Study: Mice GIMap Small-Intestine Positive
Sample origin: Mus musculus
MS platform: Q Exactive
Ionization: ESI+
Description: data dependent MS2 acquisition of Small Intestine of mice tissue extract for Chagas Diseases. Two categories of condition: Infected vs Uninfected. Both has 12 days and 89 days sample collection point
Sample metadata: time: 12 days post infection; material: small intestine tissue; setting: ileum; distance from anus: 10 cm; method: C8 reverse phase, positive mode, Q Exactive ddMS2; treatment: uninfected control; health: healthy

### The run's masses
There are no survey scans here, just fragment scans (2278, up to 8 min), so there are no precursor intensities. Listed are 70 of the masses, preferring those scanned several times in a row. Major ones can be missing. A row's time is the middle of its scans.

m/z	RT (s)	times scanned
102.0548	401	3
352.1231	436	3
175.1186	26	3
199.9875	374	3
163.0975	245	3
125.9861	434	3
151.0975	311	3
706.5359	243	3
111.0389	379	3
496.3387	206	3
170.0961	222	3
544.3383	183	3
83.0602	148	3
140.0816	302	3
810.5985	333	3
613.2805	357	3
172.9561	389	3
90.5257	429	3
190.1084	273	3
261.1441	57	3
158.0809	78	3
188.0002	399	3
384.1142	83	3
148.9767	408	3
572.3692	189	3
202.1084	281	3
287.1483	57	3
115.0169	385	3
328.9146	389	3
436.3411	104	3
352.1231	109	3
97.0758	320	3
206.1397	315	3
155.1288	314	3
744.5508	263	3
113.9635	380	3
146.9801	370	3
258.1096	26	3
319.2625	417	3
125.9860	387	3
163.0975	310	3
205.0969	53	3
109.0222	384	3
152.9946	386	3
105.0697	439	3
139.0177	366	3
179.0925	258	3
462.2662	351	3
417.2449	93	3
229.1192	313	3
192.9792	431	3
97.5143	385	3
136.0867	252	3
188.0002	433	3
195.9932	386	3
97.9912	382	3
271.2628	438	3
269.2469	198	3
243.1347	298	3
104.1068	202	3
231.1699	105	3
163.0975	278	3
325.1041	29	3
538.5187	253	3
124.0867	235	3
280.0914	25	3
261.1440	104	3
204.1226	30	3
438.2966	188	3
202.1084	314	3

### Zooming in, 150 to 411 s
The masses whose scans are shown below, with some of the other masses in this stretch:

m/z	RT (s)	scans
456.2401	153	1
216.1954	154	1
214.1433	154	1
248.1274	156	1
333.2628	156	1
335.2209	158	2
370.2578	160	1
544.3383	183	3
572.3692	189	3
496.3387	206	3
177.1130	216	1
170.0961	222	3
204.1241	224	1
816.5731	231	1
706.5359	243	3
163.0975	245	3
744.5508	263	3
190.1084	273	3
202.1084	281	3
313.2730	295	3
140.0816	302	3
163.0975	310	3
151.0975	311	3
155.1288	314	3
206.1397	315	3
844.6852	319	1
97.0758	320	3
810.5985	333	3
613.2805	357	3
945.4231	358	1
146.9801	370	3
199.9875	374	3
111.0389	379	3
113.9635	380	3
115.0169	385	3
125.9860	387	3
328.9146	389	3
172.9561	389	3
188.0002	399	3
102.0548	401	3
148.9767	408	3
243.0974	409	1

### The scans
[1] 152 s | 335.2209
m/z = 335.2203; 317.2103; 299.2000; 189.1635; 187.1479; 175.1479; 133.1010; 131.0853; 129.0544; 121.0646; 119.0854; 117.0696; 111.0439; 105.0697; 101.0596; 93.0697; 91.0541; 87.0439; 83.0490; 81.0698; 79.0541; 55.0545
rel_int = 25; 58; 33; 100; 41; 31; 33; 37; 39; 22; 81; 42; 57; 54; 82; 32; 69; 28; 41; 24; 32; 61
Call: Composition C20H31O4+; not identified further.
Possible structures for C20H32O5 [M+H-H2O]+ (probability):
  PGI2, CCCCCC(O)C=CC1C(O)CC2OC(=CCCCC(=O)O)CC21: 0.28
  CCCCCC(O)C=CC1C(O)CC2OC(=CCCC(=O)O)CCC21: 0.06
  not listed: 0.66
Fragment ions:
  335.2203 C20H31O4+ precursor
  317.2103 C20H29O3+ loss of H2O
  299.2000 C20H27O2+ loss of 2 H2O
  189.1635 C14H21+
  187.1479 C14H19+
  175.1479 C13H19+
  133.1010 C10H13+
  131.0853 C10H11+
  129.0544 C6H9O3+
  121.0646 C8H9O+
  119.0854 C9H11+
  117.0696 C9H9+
  111.0439 C6H7O2+
  105.0697 C8H9+
  101.0596 C5H9O2+
  93.0697 C7H9+
  91.0541 C7H7+
  87.0439 C4H7O2+
  83.0490 C5H7O+
  81.0698 C6H9+
  79.0541 C6H7+
  55.0545 C4H7+

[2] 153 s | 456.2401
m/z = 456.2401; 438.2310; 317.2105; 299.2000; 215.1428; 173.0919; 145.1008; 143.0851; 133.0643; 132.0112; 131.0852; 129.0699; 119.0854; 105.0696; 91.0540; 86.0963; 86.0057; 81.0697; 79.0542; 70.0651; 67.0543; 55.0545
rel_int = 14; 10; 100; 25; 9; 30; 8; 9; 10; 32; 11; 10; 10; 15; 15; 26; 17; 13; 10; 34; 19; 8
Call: Composition C23H38NO6S+; not identified further.
Fragment ions:
  456.2401 C23H38NO6S+ precursor
  438.2310 C23H36NO5S+ loss of H2O
  317.2105 C20H29O3+
  299.2000 C20H27O2+
  215.1428 C15H19O+
  145.1008 C11H13+
  143.0851 C11H11+
  133.0643 C9H9O+
  132.0112 C4H6NO2S+
  131.0852 C10H11+
  129.0699 C10H9+
  119.0854 C9H11+
  105.0696 C8H9+
  91.0540 C7H7+
  86.0963 C5H12N+
  86.0057 C3H4NS+
  81.0697 C6H9+
  79.0542 C6H7+
  70.0651 C4H8N+
  67.0543 C5H7+
  55.0545 C4H7+

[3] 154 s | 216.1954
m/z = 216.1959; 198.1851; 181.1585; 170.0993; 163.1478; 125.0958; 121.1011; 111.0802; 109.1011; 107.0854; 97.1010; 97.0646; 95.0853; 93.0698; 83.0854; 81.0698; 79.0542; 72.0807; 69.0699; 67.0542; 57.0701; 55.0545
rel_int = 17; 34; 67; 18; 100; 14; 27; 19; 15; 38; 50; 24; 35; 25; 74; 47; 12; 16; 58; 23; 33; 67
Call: Composition C12H26NO2+; not identified further.
Fragment ions:
  216.1959 C12H26NO2+ precursor
  198.1851 C12H24NO+ loss of H2O
  181.1585 C12H21O+ loss of H2O + NH3
  163.1478 C12H19+ loss of 2 H2O + NH3
  121.1011 C9H13+
  111.0802 C7H11O+
  109.1011 C8H13+
  107.0854 C8H11+
  97.1010 C7H13+
  97.0646 C6H9O+
  95.0853 C7H11+
  93.0698 C7H9+
  83.0854 C6H11+
  81.0698 C6H9+
  79.0542 C6H7+
  72.0807 C4H10N+
  69.0699 C5H9+
  67.0542 C5H7+
  57.0701 C4H9+
  55.0545 C4H7+

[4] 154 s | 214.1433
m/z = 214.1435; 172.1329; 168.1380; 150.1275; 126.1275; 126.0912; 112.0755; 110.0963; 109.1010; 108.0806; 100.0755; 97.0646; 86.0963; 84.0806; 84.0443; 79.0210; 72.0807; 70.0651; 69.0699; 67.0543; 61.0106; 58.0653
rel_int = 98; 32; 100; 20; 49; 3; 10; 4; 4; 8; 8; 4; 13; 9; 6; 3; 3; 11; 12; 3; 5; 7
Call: C11H20NO3+; most likely C11H19NO3 as [M+H]+. No structure assigned. Class: Carboxylic acids and derivatives.
Possible structures for C11H19NO3 [M+H]+ (probability):
  4-methyl-2-[[(Z)-4-oxopent-2-en-2-yl]amino]pentanoic acid, CC(=O)C=C(C)NC(CC(C)C)C(=O)O: 0.30
  CCC(C)C(NC(C)=CC(C)=O)C(=O)O (in silico): 0.03
  not listed: 0.67
Fragment ions:
  214.1435 C11H20NO3+ precursor
  172.1329 C9H18NO2+ loss of C2H2O
  168.1380 C10H18NO+ loss of CH2O2
  150.1275 C10H16N+ loss of CH2O2 + H2O
  126.1275 C8H16N+ loss of C3H4O3
  112.0755 C6H10NO+
  109.1010 C8H13+
  108.0806 C7H10N+
  100.0755 C5H10NO+
  86.0963 C5H12N+
  84.0806 C5H10N+
  84.0443 C4H6NO+
  70.0651 C4H8N+
  69.0699 C5H9+
  58.0653 C3H8N+

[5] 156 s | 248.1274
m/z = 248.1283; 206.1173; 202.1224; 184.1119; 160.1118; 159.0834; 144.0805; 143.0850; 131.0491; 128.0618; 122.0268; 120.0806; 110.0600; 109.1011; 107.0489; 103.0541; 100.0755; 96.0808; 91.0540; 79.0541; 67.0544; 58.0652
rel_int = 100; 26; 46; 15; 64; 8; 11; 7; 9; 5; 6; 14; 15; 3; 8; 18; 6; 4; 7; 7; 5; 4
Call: C14H18NO3+; most likely C14H17NO3 as [M+H]+. No structure assigned. Class: Carboxylic acids and derivatives.
Possible structures for C14H17NO3 [M+H]+ (probability):
  2-(4-oxopent-2-en-2-ylamino)-3-phenylpropanoic acid, CC(=O)C=C(C)NC(Cc1ccccc1)C(=O)O: 0.44
  not listed: 0.56
Fragment ions:
  248.1283 C14H18NO3+ precursor
  206.1173 C12H16NO2+ loss of C2H2O
  202.1224 C13H16NO+ loss of CH2O2
  184.1119 C13H14N+ loss of CH2O2 + H2O
  160.1118 C11H14N+ loss of C3H4O3
  144.0805 C10H10N+
  143.0850 C11H11+
  131.0491 C9H7O+
  120.0806 C8H10N+
  110.0600 C6H8NO+
  109.1011 C8H13+
  107.0489 C7H7O+
  103.0541 C8H7+
  100.0755 C5H10NO+
  96.0808 C6H10N+
  91.0540 C7H7+
  79.0541 C6H7+
  67.0544 C5H7+
  58.0652 C3H8N+

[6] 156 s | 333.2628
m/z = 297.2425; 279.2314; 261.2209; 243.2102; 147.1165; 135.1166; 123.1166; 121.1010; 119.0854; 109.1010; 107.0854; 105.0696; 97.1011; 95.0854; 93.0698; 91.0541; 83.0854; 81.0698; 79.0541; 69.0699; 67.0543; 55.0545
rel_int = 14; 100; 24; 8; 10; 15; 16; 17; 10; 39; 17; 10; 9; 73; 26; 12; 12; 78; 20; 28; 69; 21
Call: C18H37O5+; most likely C18H36O5 as [M+H]+. No structure assigned. Class: Fatty Acyls.
Possible structures for C18H36O5 [M+H]+ (probability):
  CCCCCC(O)C(O)CC(O)CCCCCCCCC(=O)O (in silico): 0.05
  9,10,13-trihydroxystearic acid, CCCCCC(O)CCC(O)C(O)CCCCCCCC(=O)O: 0.04
  9,12,13-trihydroxyoctadecanoic acid, CCCCCC(O)C(O)CCC(O)CCCCCCCC(=O)O (in silico): 0.03
  not listed: 0.88
Fragment ions:
  297.2425 C18H33O3+ loss of 2 H2O
  279.2314 C18H31O2+ loss of 3 H2O
  261.2209 C18H29O+
  243.2102 C18H27+
  147.1165 C11H15+
  135.1166 C10H15+
  123.1166 C9H15+
  121.1010 C9H13+
  119.0854 C9H11+
  109.1010 C8H13+
  107.0854 C8H11+
  105.0696 C8H9+
  97.1011 C7H13+
  95.0854 C7H11+
  93.0698 C7H9+
  91.0541 C7H7+
  83.0854 C6H11+
  81.0698 C6H9+
  79.0541 C6H7+
  69.0699 C5H9+
  67.0543 C5H7+
  55.0545 C4H7+

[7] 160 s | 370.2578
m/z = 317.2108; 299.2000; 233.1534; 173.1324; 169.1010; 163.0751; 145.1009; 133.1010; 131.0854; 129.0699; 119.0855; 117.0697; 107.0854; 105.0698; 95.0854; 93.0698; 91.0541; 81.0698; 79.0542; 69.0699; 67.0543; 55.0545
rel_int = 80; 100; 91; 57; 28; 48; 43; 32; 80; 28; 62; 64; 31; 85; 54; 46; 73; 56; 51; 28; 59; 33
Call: [M+NH4]+ of C20H32O5; probably Prostaglandin E2, CCCCCC(O)C=CC1C(O)CC(=O)C1CC=CCCCC(=O)O or a near isomer.
Possible structures for C20H32O5 [M+NH4]+ (probability):
  Prostaglandin E2, CCCCCC(O)C=CC1C(O)CC(=O)C1CC=CCCCC(=O)O: 0.34
  PGI2, CCCCCC(O)C=CC1C(O)CC2OC(=CCCCC(=O)O)CC21: 0.06
  CCCCCC=CCC(O)C=CC1C(=O)CC(O)C1CCCC(=O)O: 0.06
  CCCCC(O)CC=CC1C(O)CC(=O)C1CC=CCCCC(=O)O: 0.04
  CCCCCC(O)C=CC1C(O)CC2OCC(=CCCCC(=O)O)C21: 0.03
  not listed: 0.47
Fragment ions:
  317.2108 C20H29O3+ loss of 2 H2O + NH3
  299.2000 C20H27O2+
  173.1324 C13H17+
  169.1010 C13H13+
  163.0751 C10H11O2+
  145.1009 C11H13+
  133.1010 C10H13+
  131.0854 C10H11+
  129.0699 C10H9+
  119.0855 C9H11+
  117.0697 C9H9+
  107.0854 C8H11+
  105.0698 C8H9+
  95.0854 C7H11+
  93.0698 C7H9+
  91.0541 C7H7+
  81.0698 C6H9+
  79.0542 C6H7+
  69.0699 C5H9+
  67.0543 C5H7+
  55.0545 C4H7+

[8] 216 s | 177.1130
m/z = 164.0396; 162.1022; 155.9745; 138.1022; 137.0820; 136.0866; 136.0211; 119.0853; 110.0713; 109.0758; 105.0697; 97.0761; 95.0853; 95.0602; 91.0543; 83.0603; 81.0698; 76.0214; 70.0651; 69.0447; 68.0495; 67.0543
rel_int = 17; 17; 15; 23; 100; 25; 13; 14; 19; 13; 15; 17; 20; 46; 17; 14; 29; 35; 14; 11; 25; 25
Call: Ion formula probably C9H13N4+.
Possible structures for C9H12N4 [M+H]+ (probability):
  3-[bis(2-cyanoethyl)amino]propanenitrile, N#CCCN(CCC#N)CCC#N: 0.06
  Nc1ccc(N2C=CNCC2)cn1 (in silico): 0.05
  N-(2-ethenyl-5-methyl-1,2,4-triazol-3-yl)but-3-en-2-imine, C=CC(C)=Nc1nc(C)nn1C=C: 0.03
  not listed: 0.86
Fragment ions:
  138.1022 C7H12N3+ loss of C2HN
  137.0820 C6H9N4+ loss of C3H4
  136.0866 C7H10N3+ loss of C2H3N
  110.0713 C5H8N3+ loss of C4H5N
  109.0758 C6H9N2+ loss of C3H4N2
  97.0761 C5H9N2+ loss of C4H4N2
  95.0853 C7H11+ loss of C2H2N4
  95.0602 C5H7N2+ loss of C4H6N2
  91.0543 C7H7+ loss of C2H6N4
  83.0603 C4H7N2+ loss of C5H6N2
  81.0698 C6H9+ loss of C3H4N4
  70.0651 C4H8N+
  69.0447 C3H5N2+
  68.0495 C4H6N+
  67.0543 C5H7+

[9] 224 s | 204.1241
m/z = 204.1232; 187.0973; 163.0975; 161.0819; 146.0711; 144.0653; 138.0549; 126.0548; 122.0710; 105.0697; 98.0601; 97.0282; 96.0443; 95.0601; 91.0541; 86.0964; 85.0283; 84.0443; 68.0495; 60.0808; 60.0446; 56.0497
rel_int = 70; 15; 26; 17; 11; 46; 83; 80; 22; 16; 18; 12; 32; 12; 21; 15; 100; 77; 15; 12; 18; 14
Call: Composition C10H14N5+; not identified further. Another ion of the same compound would help confirm this.

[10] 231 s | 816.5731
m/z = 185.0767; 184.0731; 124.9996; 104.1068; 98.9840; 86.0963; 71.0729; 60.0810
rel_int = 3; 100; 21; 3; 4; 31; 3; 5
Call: Ion formula probably C44H83NO10P+. Class: Glycerophospholipids.
Fragment ions:
  184.0731 C5H15NO4P+
  124.9996 C2H6O4P+
  86.0963 C5H12N+
  60.0810 C3H10N+

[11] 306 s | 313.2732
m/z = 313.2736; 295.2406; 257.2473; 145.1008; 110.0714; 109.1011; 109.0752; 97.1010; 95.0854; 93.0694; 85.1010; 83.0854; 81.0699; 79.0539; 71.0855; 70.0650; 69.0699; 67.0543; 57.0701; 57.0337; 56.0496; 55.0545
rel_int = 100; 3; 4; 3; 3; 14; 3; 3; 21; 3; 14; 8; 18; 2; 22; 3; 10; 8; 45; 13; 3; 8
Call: Probably MG 16:0, C19H38O4, as [M+H-H2O]+.
Fragment ions:
  313.2736 C19H37O3+ precursor
  257.2473 C16H33O2+ loss of C3H4O
  145.1008 C11H13+
  109.1011 C8H13+
  97.1010 C7H13+
  95.0854 C7H11+
  93.0694 C7H9+
  85.1010 C6H13+
  83.0854 C6H11+
  81.0699 C6H9+
  79.0539 C6H7+
  71.0855 C5H11+
  69.0699 C5H9+
  67.0543 C5H7+
  57.0701 C4H9+
  57.0337 C3H5O+
  55.0545 C4H7+

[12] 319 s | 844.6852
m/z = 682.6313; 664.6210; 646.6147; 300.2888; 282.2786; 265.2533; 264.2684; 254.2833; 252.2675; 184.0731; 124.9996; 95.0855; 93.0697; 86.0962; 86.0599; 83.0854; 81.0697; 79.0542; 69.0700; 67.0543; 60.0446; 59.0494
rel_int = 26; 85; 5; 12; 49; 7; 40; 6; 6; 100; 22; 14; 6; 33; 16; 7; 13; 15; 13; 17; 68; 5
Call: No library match. No formula scored well. Losses from the precursor: C6H10O5 to 682.6313, C6H12O6 to 664.6210. Low-mass fragments fit 95.0855 C7H11+, 93.0697 C7H9+, 86.0962 C5H12N+, 86.0599 C4H8NO+, 83.0854 C6H11+, 81.0697 C6H9+, 79.0542 C6H7+, 69.0700 C5H9+, 67.0543 C5H7+, 60.0446 C2H6NO+, 59.0494 C3H7O+.

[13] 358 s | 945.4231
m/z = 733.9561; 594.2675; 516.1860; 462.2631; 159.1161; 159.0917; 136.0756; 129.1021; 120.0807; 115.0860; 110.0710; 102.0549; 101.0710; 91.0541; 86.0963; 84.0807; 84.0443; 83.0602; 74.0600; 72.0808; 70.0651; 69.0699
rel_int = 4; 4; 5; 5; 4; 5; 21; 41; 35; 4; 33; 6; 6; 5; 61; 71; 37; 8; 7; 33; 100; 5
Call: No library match. No formula scored well. Low-mass fragments fit 136.0756 C8H10NO+, 129.1021 C6H13N2O+, 120.0807 C8H10N+, 110.0710 C5H8N3+, 102.0549 C4H8NO2+, 101.0710 C4H9N2O+, 86.0963 C5H12N+, 84.0807 C5H10N+, 84.0443 C4H6NO+, 83.0602 C4H7N2+, 74.0600 C3H8NO+, 72.0808 C4H10N+, 70.0651 C4H8N+. Often a marker: 136.0756 (tyrosine immonium), 120.0807 (phenylalanine immonium), 110.0710 (histidine immonium); isomers are possible.

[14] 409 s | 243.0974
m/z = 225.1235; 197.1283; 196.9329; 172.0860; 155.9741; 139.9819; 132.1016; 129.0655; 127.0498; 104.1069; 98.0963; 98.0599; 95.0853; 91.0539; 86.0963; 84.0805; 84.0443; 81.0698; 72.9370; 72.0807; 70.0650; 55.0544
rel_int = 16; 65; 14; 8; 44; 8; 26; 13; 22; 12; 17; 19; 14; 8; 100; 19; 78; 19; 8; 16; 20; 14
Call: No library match. No formula scored well. Low-mass fragments fit 132.1016 C6H14NO2+, 129.0655 C5H9N2O2+, 127.0498 C5H7N2O2+, 98.0963 C6H12N+, 98.0599 C5H8NO+, 95.0853 C7H11+, 91.0539 C7H7+, 86.0963 C5H12N+, 84.0805 C5H10N+, 84.0443 C4H6NO+, 81.0698 C6H9+, 72.0807 C4H10N+, 70.0650 C4H8N+, 55.0544 C4H7+. Often a marker: 86.0963 (leucine or isoleucine immonium), 84.0805 (lysine or pipecolate immonium), 84.0443 (glutamate or glutamine fragment); isomers are possible.

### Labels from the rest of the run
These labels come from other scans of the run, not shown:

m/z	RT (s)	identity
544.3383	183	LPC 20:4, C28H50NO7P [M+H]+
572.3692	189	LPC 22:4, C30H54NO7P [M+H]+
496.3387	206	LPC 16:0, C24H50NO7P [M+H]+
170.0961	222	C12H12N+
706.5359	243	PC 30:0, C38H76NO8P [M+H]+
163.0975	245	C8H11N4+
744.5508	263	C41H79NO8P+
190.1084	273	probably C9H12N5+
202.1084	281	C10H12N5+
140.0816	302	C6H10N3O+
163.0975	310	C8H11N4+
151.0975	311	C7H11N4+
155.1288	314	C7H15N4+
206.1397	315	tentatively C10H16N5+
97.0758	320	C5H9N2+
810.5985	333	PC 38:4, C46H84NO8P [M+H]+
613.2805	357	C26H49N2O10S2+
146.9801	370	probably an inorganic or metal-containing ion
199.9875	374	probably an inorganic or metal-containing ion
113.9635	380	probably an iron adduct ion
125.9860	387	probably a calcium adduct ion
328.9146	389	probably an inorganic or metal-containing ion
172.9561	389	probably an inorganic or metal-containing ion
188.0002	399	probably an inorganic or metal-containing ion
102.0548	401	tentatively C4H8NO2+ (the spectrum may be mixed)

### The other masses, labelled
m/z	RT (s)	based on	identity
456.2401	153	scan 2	C23H38NO6S+
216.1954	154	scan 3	C12H26NO2+
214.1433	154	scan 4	probably C11H19NO3 [M+H]+
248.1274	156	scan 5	probably C14H17NO3 [M+H]+
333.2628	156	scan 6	probably C18H36O5 [M+H]+
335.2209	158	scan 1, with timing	probably [M+H-H2O]+ of the molecule that gives 370.2578 (likely Prostaglandin E2 or an isomer)
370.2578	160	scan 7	likely Prostaglandin E2 or an isomer, C20H32O5 [M+NH4]+
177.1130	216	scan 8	tentatively C9H13N4+
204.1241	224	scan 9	probably C10H14N5+
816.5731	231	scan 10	tentatively C44H83NO10P+
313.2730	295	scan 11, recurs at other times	likely MG 16:0, C19H38O4 [M+H-H2O]+ (perhaps background, or a peak's tail)
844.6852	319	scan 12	unlabelled
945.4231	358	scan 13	unlabelled
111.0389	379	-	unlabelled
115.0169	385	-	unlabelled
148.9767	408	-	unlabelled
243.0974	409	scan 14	unlabelled

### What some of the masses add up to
- At 160 s, 2 masses probably come from one molecule, likely Prostaglandin E2 or an isomer (C20H32O5): 370.2578 [M+NH4]+ and 335.2209 [M+H-H2O]+.